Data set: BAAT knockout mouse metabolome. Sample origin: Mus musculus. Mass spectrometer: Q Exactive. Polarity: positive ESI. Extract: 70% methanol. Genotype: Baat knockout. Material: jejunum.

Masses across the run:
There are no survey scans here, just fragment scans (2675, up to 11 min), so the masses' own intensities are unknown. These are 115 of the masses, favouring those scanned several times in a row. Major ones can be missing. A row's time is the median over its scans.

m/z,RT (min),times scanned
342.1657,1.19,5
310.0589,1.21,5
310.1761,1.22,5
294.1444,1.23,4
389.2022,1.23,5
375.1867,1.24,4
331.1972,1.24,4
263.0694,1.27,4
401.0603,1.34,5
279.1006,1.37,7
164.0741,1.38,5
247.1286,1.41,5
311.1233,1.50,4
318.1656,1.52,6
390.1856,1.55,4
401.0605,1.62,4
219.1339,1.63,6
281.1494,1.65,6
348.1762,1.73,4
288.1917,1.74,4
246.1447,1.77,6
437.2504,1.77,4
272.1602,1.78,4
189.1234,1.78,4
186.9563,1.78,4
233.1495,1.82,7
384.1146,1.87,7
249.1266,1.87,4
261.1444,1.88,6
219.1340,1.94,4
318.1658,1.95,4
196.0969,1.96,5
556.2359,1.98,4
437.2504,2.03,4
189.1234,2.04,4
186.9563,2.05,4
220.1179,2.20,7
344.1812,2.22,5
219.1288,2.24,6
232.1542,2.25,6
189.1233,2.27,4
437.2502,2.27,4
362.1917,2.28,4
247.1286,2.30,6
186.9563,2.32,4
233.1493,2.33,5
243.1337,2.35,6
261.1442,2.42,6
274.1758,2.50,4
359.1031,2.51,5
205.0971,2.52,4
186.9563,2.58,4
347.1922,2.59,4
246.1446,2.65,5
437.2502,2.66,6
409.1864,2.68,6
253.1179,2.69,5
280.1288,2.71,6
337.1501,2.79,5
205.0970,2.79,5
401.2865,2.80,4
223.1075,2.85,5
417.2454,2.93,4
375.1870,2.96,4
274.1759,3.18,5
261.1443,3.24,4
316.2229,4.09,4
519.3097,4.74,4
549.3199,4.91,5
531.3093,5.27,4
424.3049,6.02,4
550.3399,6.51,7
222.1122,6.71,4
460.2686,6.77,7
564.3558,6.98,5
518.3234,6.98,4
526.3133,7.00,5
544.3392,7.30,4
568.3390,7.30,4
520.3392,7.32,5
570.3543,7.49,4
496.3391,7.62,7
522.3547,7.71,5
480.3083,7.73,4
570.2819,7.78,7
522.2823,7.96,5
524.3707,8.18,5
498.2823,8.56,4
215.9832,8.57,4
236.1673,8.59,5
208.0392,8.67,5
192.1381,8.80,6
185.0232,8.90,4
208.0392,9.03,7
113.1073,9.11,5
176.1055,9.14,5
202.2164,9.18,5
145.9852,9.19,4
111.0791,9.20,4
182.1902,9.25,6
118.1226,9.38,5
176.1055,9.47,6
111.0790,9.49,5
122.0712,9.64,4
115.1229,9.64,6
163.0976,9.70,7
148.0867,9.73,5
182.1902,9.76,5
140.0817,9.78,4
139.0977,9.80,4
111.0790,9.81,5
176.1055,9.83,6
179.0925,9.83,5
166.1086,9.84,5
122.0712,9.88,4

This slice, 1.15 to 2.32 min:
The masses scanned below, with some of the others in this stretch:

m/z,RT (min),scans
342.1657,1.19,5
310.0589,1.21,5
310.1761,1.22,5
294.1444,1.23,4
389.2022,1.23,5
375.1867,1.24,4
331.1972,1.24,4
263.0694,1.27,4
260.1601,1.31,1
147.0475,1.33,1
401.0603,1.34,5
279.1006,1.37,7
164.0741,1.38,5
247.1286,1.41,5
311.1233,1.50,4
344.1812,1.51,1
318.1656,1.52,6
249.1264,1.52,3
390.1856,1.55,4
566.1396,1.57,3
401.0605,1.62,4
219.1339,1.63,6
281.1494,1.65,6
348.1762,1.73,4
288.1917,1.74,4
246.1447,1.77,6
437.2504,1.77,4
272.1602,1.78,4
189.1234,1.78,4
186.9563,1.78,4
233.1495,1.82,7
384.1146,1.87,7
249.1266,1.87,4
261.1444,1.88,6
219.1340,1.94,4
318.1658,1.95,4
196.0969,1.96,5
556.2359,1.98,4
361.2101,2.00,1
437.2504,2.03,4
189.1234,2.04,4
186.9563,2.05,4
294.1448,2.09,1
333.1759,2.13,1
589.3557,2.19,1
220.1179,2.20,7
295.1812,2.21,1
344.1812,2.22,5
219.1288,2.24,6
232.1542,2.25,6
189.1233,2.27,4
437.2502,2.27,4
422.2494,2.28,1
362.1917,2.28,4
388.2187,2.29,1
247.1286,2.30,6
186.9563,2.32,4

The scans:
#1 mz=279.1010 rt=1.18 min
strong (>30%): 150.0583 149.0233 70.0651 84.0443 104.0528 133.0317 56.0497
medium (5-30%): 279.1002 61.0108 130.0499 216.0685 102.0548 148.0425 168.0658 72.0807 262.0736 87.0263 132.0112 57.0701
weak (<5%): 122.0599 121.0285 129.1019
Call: Tentative: gamma-Glutamylmethionine (C10H18N2O5S, [M+H]+), CSCCC(NC(=O)CCC(N)C(=O)O)C(=O)O, or a close isomer.
Peak assignments: 56.0497: C3H6N+ | 61.0108: C2H5S+ | 84.0443: C4H6NO+ | 87.0263: C4H7S+ | 102.0548: C4H8NO2+ | 104.0528: C4H10NS+ | 122.0599: C7H8NO+ | 130.0499: C5H8NO3+ | 133.0317: C5H9O2S+ | 150.0583: C5H12NO2S+ | 168.0658: C8H10NO3+ | 216.0685: C9H14NO3S+ loss of CH5NO2 | 262.0736: C10H16NO5S+ loss of NH3 | 279.1002: C10H19N2O5S+ precursor

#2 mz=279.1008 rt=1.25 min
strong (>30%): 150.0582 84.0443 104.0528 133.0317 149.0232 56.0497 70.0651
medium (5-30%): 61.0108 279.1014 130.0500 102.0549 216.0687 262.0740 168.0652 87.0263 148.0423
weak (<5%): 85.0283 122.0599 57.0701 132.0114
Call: Neutral formula C10H18N2O5S ([M+H]+); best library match gamma-Glutamylmethionine, SMILES CSCCC(NC(=O)CCC(N)C(=O)O)C(=O)O. Belongs to Organic acids and derivatives > Carboxylic acids and derivatives.
Peak assignments: 56.0497: C3H6N+ | 61.0108: C2H5S+ | 84.0443: C4H6NO+ | 85.0283: C4H5O2+ | 87.0263: C4H7S+ | 102.0549: C4H8NO2+ from *CCC(N)C(=O)O | 104.0528: C4H10NS+ | 122.0599: C7H8NO+ | 130.0500: C5H8NO3+ from *C(=O)CCC(N)C(=O)O | 133.0317: C5H9O2S+ from *C(CCSC)C(=O)O | 150.0582: C5H12NO2S+ from *NC(CCSC)C(=O)O | 168.0652: C8H10NO3+ | 216.0687: C9H14NO3S+ loss of CH5NO2 | 262.0740: C10H16NO5S+ loss of NH3 | 279.1014: C10H19N2O5S+ precursor

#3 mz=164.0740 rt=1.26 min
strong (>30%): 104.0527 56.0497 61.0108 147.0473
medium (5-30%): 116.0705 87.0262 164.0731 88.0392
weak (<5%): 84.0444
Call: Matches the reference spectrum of Methionine methyl ester. Formula C6H13NO2S, ion [M+H]+, structure O(C)C(=O)C(N)CCSC. Isomers are not excluded. Compound class: Carboxylic acids and derivatives.
Peak assignments: 56.0497: C3H6N+ | 61.0108: C2H5S+ | 84.0444: C4H6NO+ | 87.0262: C4H7S+ loss of C2H7NO2 | 88.0392: C3H6NO2+ loss of C3H8S | 104.0527: C4H10NS+ loss of C2H4O2 | 116.0705: C5H10NO2+ loss of CH4S | 147.0473: C6H11O2S+ loss of NH3 | 164.0731: C6H14NO2S+ precursor

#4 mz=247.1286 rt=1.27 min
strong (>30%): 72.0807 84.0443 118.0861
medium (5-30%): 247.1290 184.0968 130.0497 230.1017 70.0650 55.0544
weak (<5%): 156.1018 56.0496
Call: Composition C10H19N2O5+; not identified further. Likely class: Carboxylic acids and derivatives. Possibly formed in the source.
Peak assignments: 55.0544: C4H7+ | 70.0650: C4H8N+ | 72.0807: C4H10N+ | 84.0443: C4H6NO+ | 118.0861: C5H12NO2+ | 130.0497: C5H8NO3+ | 156.1018: C8H14NO2+ loss of C2H5NO3 | 184.0968: C9H14NO3+ loss of CH5NO2 | 230.1017: C10H16NO5+ loss of NH3 | 247.1290: C10H19N2O5+ precursor

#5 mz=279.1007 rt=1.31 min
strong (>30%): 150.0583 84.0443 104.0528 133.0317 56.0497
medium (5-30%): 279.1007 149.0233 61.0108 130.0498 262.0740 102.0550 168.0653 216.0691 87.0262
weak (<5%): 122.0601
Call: Level 2: gamma-Glutamylmethionine | C10H18N2O5S | [M+H]+ | CSCCC(NC(=O)CCC(N)C(=O)O)C(=O)O.
Peak assignments: 56.0497: C3H6N+ | 61.0108: C2H5S+ | 84.0443: C4H6NO+ | 87.0262: C4H7S+ | 102.0550: C4H8NO2+ from *CCC(N)C(=O)O | 104.0528: C4H10NS+ | 122.0601: C7H8NO+ | 130.0498: C5H8NO3+ from *C(=O)CCC(N)C(=O)O | 133.0317: C5H9O2S+ from *C(CCSC)C(=O)O | 150.0583: C5H12NO2S+ from *NC(CCSC)C(=O)O | 168.0653: C8H10NO3+ | 216.0691: C9H14NO3S+ loss of CH5NO2 | 262.0740: C10H16NO5S+ loss of NH3 | 279.1007: C10H19N2O5S+ precursor

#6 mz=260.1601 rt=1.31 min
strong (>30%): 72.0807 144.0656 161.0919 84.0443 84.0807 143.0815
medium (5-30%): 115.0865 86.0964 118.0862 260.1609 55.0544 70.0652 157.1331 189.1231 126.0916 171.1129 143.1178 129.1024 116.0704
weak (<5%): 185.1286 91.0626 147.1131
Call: Likely formula C11H21N3O4 ([M+H]+, ion C11H22N3O4+). Likely class: Carboxylic acids and derivatives.
Candidates for C11H21N3O4 [M+H]+, with the chance of each: COC(=O)C(CCC(N)=O)NC(=O)C(N)C(C)C (in silico) (0.14) | none of these (0.86)
Peak assignments: 55.0544: C4H7+ | 70.0652: C4H8N+ | 72.0807: C4H10N+ | 84.0443: C4H6NO+ | 84.0807: C5H10N+ | 86.0964: C5H12N+ | 115.0865: C5H11N2O+ | 116.0704: C5H10NO2+ | 118.0862: C5H12NO2+ | 126.0916: C7H12NO+ | 129.1024: C6H13N2O+ | 143.0815: C6H11N2O2+ | 143.1178: C7H15N2O+ | 144.0656: C6H10NO3+ | 157.1331: C8H17N2O+ | 161.0919: C6H13N2O3+ loss of C5H9NO | 171.1129: C8H15N2O2+ loss of C3H7NO2 | 185.1286: C9H17N2O2+ loss of C2H5NO2 | 189.1231: C8H17N2O3+ loss of C3H5NO | 260.1609: C11H22N3O4+ precursor

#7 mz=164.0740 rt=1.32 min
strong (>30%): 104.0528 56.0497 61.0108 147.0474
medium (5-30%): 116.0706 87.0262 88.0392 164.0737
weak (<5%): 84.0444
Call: [M+H]+, C6H13NO2S, COC(=O)C(N)CCSC, Methionine methyl ester [level 2] Regioisomers cannot be ruled out by MS2.
Peak assignments: 56.0497: C3H6N+ | 61.0108: C2H5S+ | 84.0444: C4H6NO+ | 87.0262: C4H7S+ loss of C2H7NO2 | 88.0392: C3H6NO2+ loss of C3H8S | 104.0528: C4H10NS+ loss of C2H4O2 | 116.0706: C5H10NO2+ loss of CH4S | 147.0474: C6H11O2S+ loss of NH3 | 164.0737: C6H14NO2S+ precursor

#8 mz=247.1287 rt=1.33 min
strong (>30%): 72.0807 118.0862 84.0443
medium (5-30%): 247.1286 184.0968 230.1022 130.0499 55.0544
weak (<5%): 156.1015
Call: Composition C10H19N2O5+; not identified further. Likely class: Carboxylic acids and derivatives. Possibly formed in the source.
Peak assignments: 55.0544: C4H7+ | 72.0807: C4H10N+ | 84.0443: C4H6NO+ | 118.0862: C5H12NO2+ | 130.0499: C5H8NO3+ | 156.1015: C8H14NO2+ loss of C2H5NO3 | 184.0968: C9H14NO3+ loss of CH5NO2 | 230.1022: C10H16NO5+ loss of NH3 | 247.1286: C10H19N2O5+ precursor

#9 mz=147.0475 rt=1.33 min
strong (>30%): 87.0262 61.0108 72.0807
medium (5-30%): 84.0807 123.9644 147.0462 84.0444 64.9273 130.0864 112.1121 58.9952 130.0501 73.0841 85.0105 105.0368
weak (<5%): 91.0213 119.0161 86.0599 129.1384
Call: Elutes with scan 3, and together they fit one molecule, C6H13NO2S, as [M+H]+ there and [M+H-NH3]+ here. Without that clue: Mass differences fit C2H4O2 to 87.0262. By mass alone: 84.0444 C4H6NO+.

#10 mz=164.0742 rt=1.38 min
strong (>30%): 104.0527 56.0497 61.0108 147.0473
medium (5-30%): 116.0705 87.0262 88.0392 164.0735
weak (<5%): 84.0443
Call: C6H13NO2S, seen as [M+H]+. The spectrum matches Methionine methyl ester, COC(=O)C(N)CCSC (MSI level 2).
Peak assignments: 56.0497: C3H6N+ | 61.0108: C2H5S+ | 84.0443: C4H6NO+ | 87.0262: C4H7S+ loss of C2H7NO2 | 88.0392: C3H6NO2+ loss of C3H8S | 104.0527: C4H10NS+ loss of C2H4O2 | 116.0705: C5H10NO2+ loss of CH4S | 147.0473: C6H11O2S+ loss of NH3 | 164.0735: C6H14NO2S+ precursor

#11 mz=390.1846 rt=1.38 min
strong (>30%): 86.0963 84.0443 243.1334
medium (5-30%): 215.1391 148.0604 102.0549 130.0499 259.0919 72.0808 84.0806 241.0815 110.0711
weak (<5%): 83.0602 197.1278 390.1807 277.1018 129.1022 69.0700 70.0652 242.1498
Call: [M+H]+ of C16H27N3O8; a weak lead is Leu-Glu-Glu, CC(C)CC(N)C(=O)NC(CCC(=O)O)C(=O)NC(CCC(=O)O)C(=O)O or something close to it. Likely class: Polypeptides.
Candidates for C16H27N3O8 [M+H]+, with the chance of each: Leu-Glu-Glu, CC(C)CC(N)C(=O)NC(CCC(=O)O)C(=O)NC(CCC(=O)O)C(=O)O (0.40) | Ile-Glu-Glu, CCC(C)C(N)C(=O)NC(CCC(=O)O)C(=O)NC(CCC(=O)O)C(=O)O (0.06) | none of these (0.54)
Peak assignments: 72.0808: C4H10N+ | 83.0602: C4H7N2+ | 84.0443: C4H6NO+ | 84.0806: C5H10N+ | 86.0963: C5H12N+ | 102.0549: C4H8NO2+ | 110.0711: C5H8N3+ | 129.1022: C6H13N2O+ | 130.0499: C5H8NO3+ | 148.0604: C5H10NO4+ | 197.1278: C10H17N2O2+ | 215.1391: C10H19N2O3+ | 241.0815: C10H13N2O5+ | 243.1334: C11H19N2O4+ | 259.0919: C10H15N2O6+ | 277.1018: C10H17N2O7+

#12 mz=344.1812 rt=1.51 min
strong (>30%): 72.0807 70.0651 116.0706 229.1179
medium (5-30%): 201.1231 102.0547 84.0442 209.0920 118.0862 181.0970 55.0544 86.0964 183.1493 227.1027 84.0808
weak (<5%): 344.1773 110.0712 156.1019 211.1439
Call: [M+H]+ of C15H25N3O6; a weak lead is Glu-Val-Pro, CC(C)C(NC(=O)C(N)CCC(=O)O)C(=O)N1CCCC1C(=O)O or something close to it. Likely class: Carboxylic acids and derivatives.
Peak assignments: 55.0544: C4H7+ | 70.0651: C4H8N+ | 72.0807: C4H10N+ | 84.0442: C4H6NO+ | 84.0808: C5H10N+ | 86.0964: C5H12N+ | 102.0547: C4H8NO2+ | 116.0706: C5H10NO2+ | 118.0862: C5H12NO2+ | 181.0970: C9H13N2O2+ | 183.1493: C10H19N2O+ | 201.1231: C9H17N2O3+ | 209.0920: C10H13N2O3+ | 227.1027: C10H15N2O4+ | 229.1179: C10H17N2O4+ | 344.1773: C15H26N3O6+ precursor

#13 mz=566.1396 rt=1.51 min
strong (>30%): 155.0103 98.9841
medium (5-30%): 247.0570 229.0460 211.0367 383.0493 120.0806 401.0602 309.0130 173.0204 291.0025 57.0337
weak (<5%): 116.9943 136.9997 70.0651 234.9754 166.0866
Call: By mass alone: 120.0806 C8H10N+, 57.0337 C3H5O+.

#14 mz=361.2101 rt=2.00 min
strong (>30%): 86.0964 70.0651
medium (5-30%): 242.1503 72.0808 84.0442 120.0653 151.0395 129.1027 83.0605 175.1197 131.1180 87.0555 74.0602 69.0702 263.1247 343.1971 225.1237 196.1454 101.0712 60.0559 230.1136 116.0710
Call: By mass alone: 131.1180 C6H15N2O+, 129.1027 C6H13N2O+, 120.0653 C4H10NO3+, 116.0710 C5H10NO2+, 101.0712 C4H9N2O+, 87.0555 C3H7N2O+, 86.0964 C5H12N+, 84.0442 C4H6NO+, 83.0605 C4H7N2+, 74.0602 C3H8NO+, 72.0808 C4H10N+, 70.0651 C4H8N+, 69.0702 C5H9+.

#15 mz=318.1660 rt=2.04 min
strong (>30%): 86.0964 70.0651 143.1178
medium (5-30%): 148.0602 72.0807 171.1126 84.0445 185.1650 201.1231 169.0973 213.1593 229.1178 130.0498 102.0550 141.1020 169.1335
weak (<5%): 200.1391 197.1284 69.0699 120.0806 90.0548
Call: [M+H]+ of C13H23N3O6; a weak lead is Leu-Gly-Glu, CC(C)CC(N)C(=O)NCC(=O)NC(CCC(=O)O)C(=O)O or something close to it.
Peak assignments: 70.0651: C4H8N+ | 72.0807: C4H10N+ | 84.0445: C4H6NO+ | 86.0964: C5H12N+ | 102.0550: C4H8NO2+ | 130.0498: C5H8NO3+ | 141.1020: C7H13N2O+ | 143.1178: C7H15N2O+ | 148.0602: C5H10NO4+ | 169.0973: C8H13N2O2+ | 169.1335: C9H17N2O+ | 171.1126: C8H15N2O2+ | 185.1650: C10H21N2O+ | 200.1391: C9H18N3O2+ | 201.1231: C9H17N2O3+ | 213.1593: C11H21N2O2+ | 229.1178: C10H17N2O4+ loss of C3H7NO2

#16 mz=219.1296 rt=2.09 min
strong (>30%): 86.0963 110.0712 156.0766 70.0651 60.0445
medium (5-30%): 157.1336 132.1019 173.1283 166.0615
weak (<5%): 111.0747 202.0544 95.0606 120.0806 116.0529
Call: Possibly a dimer of the ion at 110.0712.

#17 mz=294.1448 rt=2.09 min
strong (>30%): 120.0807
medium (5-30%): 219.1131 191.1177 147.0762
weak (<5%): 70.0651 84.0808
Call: [M+H]+ of C14H19N3O4; probably Phe-Ala-Gly, CC(NC(=O)C(N)Cc1ccccc1)C(=O)NCC(=O)O or a near isomer.
Peak assignments: 120.0807: C8H10N+ | 147.0762: C5H11N2O3+ | 191.1177: C11H15N2O+ | 219.1131: C12H15N2O2+ loss of C2H5NO2

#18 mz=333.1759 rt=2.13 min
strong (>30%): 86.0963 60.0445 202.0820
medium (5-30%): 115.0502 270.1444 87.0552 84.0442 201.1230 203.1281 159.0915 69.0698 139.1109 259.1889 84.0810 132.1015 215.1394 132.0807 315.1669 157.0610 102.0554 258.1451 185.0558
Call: [M+H]+ of C13H24N4O6; a weak lead is Ser-Asn-Ile, CCC(C)C(NC(=O)C(CC(N)=O)NC(=O)C(N)CO)C(=O)O or something close to it. Likely class: Carboxylic acids and derivatives.
Candidates for C13H24N4O6 [M+H]+, with the chance of each: Ser-Asn-Ile, CCC(C)C(NC(=O)C(CC(N)=O)NC(=O)C(N)CO)C(=O)O (0.19) | Ser-Asn-Leu, CC(C)CC(NC(=O)C(CC(N)=O)NC(=O)C(N)CO)C(=O)O (0.04) | none of these (0.77)
Peak assignments: 60.0445: C2H6NO+ | 69.0698: C5H9+ | 84.0442: C4H6NO+ | 84.0810: C5H10N+ | 86.0963: C5H12N+ | 87.0552: C3H7N2O+ | 102.0554: C4H8NO2+ | 115.0502: C4H7N2O2+ | 132.0807: C9H10N+ | 132.1015: C6H14NO2+ | 139.1109: C9H15O+ | 157.0610: C6H9N2O3+ | 159.0915: C10H11N2+ | 185.0558: C7H9N2O4+ | 201.1230: C9H17N2O3+ | 202.0820: C7H12N3O4+ | 215.1394: C10H19N2O3+ | 258.1451: C11H20N3O4+ loss of C2H5NO2 | 270.1444: C12H20N3O4+ loss of CH5NO2 | 315.1669: C13H23N4O5+ loss of H2O

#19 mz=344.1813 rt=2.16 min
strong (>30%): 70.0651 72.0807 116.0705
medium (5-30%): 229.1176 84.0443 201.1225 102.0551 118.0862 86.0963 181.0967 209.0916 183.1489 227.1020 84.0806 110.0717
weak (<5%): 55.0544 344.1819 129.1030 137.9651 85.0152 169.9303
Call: [M+H]+ of C15H25N3O6; a weak lead is Glu-Val-Pro, CC(C)C(NC(=O)C(N)CCC(=O)O)C(=O)N1CCCC1C(=O)O or something close to it. Likely class: Carboxylic acids and derivatives.
Peak assignments: 55.0544: C4H7+ | 70.0651: C4H8N+ | 72.0807: C4H10N+ | 84.0443: C4H6NO+ | 84.0806: C5H10N+ | 86.0963: C5H12N+ | 102.0551: C4H8NO2+ | 110.0717: C5H8N3+ | 116.0705: C5H10NO2+ | 118.0862: C5H12NO2+ | 181.0967: C9H13N2O2+ | 183.1489: C10H19N2O+ | 201.1225: C9H17N2O3+ | 209.0916: C10H13N2O3+ | 227.1020: C10H15N2O4+ | 229.1176: C10H17N2O4+ | 344.1819: C15H26N3O6+ precursor

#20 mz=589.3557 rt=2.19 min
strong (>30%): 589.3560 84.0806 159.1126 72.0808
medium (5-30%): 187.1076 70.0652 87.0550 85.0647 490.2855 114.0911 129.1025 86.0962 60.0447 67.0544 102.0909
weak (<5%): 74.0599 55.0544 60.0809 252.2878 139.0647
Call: Best ion formula, uncertain: C26H49N6O9+. This ion alone may not settle the call.
Peak assignments: 55.0544: C4H7+ | 60.0447: C2H6NO+ | 60.0809: C3H10N+ | 67.0544: C5H7+ | 70.0652: C4H8N+ | 72.0808: C4H10N+ | 74.0599: C3H8NO+ | 84.0806: C5H10N+ | 85.0647: C5H9O+ | 86.0962: C5H12N+ | 87.0550: C3H7N2O+ | 102.0909: C5H12NO+ | 114.0911: C6H12NO+ | 129.1025: C6H13N2O+ | 159.1126: C7H15N2O2+ | 187.1076: C8H15N2O3+ | 490.2855: C21H40N5O8+ loss of C5H9NO | 589.3560: C26H49N6O9+ precursor

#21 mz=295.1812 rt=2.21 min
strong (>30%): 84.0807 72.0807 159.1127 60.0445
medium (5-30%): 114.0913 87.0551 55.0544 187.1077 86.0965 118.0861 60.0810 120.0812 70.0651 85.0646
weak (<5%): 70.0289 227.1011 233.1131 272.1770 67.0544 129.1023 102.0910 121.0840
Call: By mass alone: 159.1127 C7H15N2O2+, 120.0812 C8H10N+, 118.0861 C5H12NO2+, 114.0913 C6H12NO+, 87.0551 C3H7N2O+, 86.0965 C5H12N+, 85.0646 C5H9O+, 84.0807 C5H10N+, 72.0807 C4H10N+, 70.0651 C4H8N+, 60.0810 C3H10N+, 60.0445 C2H6NO+, 55.0544 C4H7+.

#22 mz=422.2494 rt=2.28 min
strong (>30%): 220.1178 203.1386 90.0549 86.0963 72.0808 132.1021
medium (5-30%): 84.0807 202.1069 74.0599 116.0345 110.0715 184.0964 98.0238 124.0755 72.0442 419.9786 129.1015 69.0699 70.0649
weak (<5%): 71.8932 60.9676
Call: By mass alone: 132.1021 C6H14NO2+, 124.0755 C7H10NO+, 116.0345 C4H6NO3+, 110.0715 C5H8N3+, 98.0238 C4H4NO2+, 90.0549 C3H8NO2+, 86.0963 C5H12N+, 84.0807 C5H10N+, 74.0599 C3H8NO+, 72.0808 C4H10N+, 72.0442 C3H6NO+, 70.0649 C4H8N+, 69.0699 C5H9+. Formula candidates: C18H36N3O8+, score 0.45.

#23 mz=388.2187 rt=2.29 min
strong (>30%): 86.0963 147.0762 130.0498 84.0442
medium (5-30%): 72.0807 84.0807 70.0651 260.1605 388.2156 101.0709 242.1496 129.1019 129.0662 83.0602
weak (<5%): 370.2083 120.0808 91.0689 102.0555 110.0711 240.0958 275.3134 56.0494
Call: [M+H]+ of C16H29N5O6; a weak lead is Gln-Leu-Gln, CC(C)CC(NC(=O)C(N)CCC(N)=O)C(=O)NC(CCC(N)=O)C(=O)O or something close to it. Likely class: Polypeptides.
Peak assignments: 70.0651: C4H8N+ | 72.0807: C4H10N+ | 83.0602: C4H7N2+ | 84.0442: C4H6NO+ | 84.0807: C5H10N+ | 86.0963: C5H12N+ | 101.0709: C4H9N2O+ | 129.0662: C5H9N2O2+ | 129.1019: C6H13N2O+ | 130.0498: C5H8NO3+ | 147.0762: C5H11N2O3+ | 242.1496: C11H20N3O3+ | 260.1605: C11H22N3O4+ | 370.2083: C16H28N5O5+ loss of H2O | 388.2156: C16H30N5O6+ precursor

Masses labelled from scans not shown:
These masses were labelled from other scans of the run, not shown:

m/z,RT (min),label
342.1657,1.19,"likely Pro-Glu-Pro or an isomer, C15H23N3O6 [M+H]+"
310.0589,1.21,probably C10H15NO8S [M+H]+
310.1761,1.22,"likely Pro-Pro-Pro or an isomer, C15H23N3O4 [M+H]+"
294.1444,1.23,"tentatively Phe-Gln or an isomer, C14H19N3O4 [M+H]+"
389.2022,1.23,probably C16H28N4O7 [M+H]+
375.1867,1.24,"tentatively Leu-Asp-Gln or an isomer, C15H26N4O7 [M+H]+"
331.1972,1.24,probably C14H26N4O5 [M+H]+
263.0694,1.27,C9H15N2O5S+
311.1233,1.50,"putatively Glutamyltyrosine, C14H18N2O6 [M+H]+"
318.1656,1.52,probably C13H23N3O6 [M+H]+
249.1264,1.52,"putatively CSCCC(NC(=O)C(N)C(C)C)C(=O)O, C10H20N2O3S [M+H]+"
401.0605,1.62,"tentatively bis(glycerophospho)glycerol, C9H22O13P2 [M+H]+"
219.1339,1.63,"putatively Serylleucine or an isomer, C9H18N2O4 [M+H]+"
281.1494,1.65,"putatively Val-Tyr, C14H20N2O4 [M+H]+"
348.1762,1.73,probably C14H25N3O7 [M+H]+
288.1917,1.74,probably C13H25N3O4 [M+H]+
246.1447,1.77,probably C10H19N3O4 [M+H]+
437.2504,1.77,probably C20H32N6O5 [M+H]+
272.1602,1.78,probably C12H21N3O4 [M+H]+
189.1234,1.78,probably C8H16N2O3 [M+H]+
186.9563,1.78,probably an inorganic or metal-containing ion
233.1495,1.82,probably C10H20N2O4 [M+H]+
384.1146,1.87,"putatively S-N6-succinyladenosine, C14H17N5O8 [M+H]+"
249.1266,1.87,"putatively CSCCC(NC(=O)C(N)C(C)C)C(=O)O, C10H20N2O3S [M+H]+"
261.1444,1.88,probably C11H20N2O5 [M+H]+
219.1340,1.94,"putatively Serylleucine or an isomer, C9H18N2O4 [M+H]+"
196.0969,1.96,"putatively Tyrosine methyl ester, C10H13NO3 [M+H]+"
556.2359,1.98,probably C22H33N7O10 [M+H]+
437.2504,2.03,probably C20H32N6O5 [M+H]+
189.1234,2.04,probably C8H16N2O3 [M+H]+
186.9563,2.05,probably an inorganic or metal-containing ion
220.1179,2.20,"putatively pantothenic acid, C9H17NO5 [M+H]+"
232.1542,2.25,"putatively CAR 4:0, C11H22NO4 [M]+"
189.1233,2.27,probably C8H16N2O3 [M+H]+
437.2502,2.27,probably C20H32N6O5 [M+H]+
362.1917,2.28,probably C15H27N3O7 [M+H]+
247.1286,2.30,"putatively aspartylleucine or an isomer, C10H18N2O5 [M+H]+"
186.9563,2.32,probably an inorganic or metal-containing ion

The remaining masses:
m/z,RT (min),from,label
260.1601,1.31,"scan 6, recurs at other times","probably C11H21N3O4 [M+H]+ (perhaps background, or a peak's tail)"
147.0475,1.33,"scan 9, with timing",probably [M+H-NH3]+ of the molecule that gives 164.0741 (putatively Methionine methyl ester)
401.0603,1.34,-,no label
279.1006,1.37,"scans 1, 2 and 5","putatively gamma-Glutamylmethionine, C10H18N2O5S [M+H]+"
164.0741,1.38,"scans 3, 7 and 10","putatively Methionine methyl ester, C6H13NO2S [M+H]+"
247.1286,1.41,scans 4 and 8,C10H19N2O5+
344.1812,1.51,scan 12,"tentatively Glu-Val-Pro or an isomer, C15H25N3O6 [M+H]+"
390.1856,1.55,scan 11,"tentatively Leu-Glu-Glu or an isomer, C16H27N3O8 [M+H]+"
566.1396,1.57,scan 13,no label
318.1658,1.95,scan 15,"tentatively Leu-Gly-Glu or an isomer, C13H23N3O6 [M+H]+"
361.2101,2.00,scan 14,no label
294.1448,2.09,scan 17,"likely Phe-Ala-Gly or an isomer, C14H19N3O4 [M+H]+"
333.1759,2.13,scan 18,"tentatively Ser-Asn-Ile or an isomer, C13H24N4O6 [M+H]+"
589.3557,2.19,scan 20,tentatively C26H49N6O9+
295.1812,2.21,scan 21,no label
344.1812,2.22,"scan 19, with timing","tentatively Glu-Val-Pro or an isomer, C15H25N3O6 [M+H]+, though it may just be [M+H-H2O]+ of the molecule that gives 362.1917 (C15H27N3O7)"
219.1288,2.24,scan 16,no label
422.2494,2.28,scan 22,no label
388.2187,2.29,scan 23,"tentatively Gln-Leu-Gln or an isomer, C16H29N5O6 [M+H]+"

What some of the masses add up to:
- At 1.38 min, 2 masses probably come from one molecule, putatively Methionine methyl ester (C6H13NO2S): 164.0741 [M+H]+ and 147.0475 [M+H-NH3]+.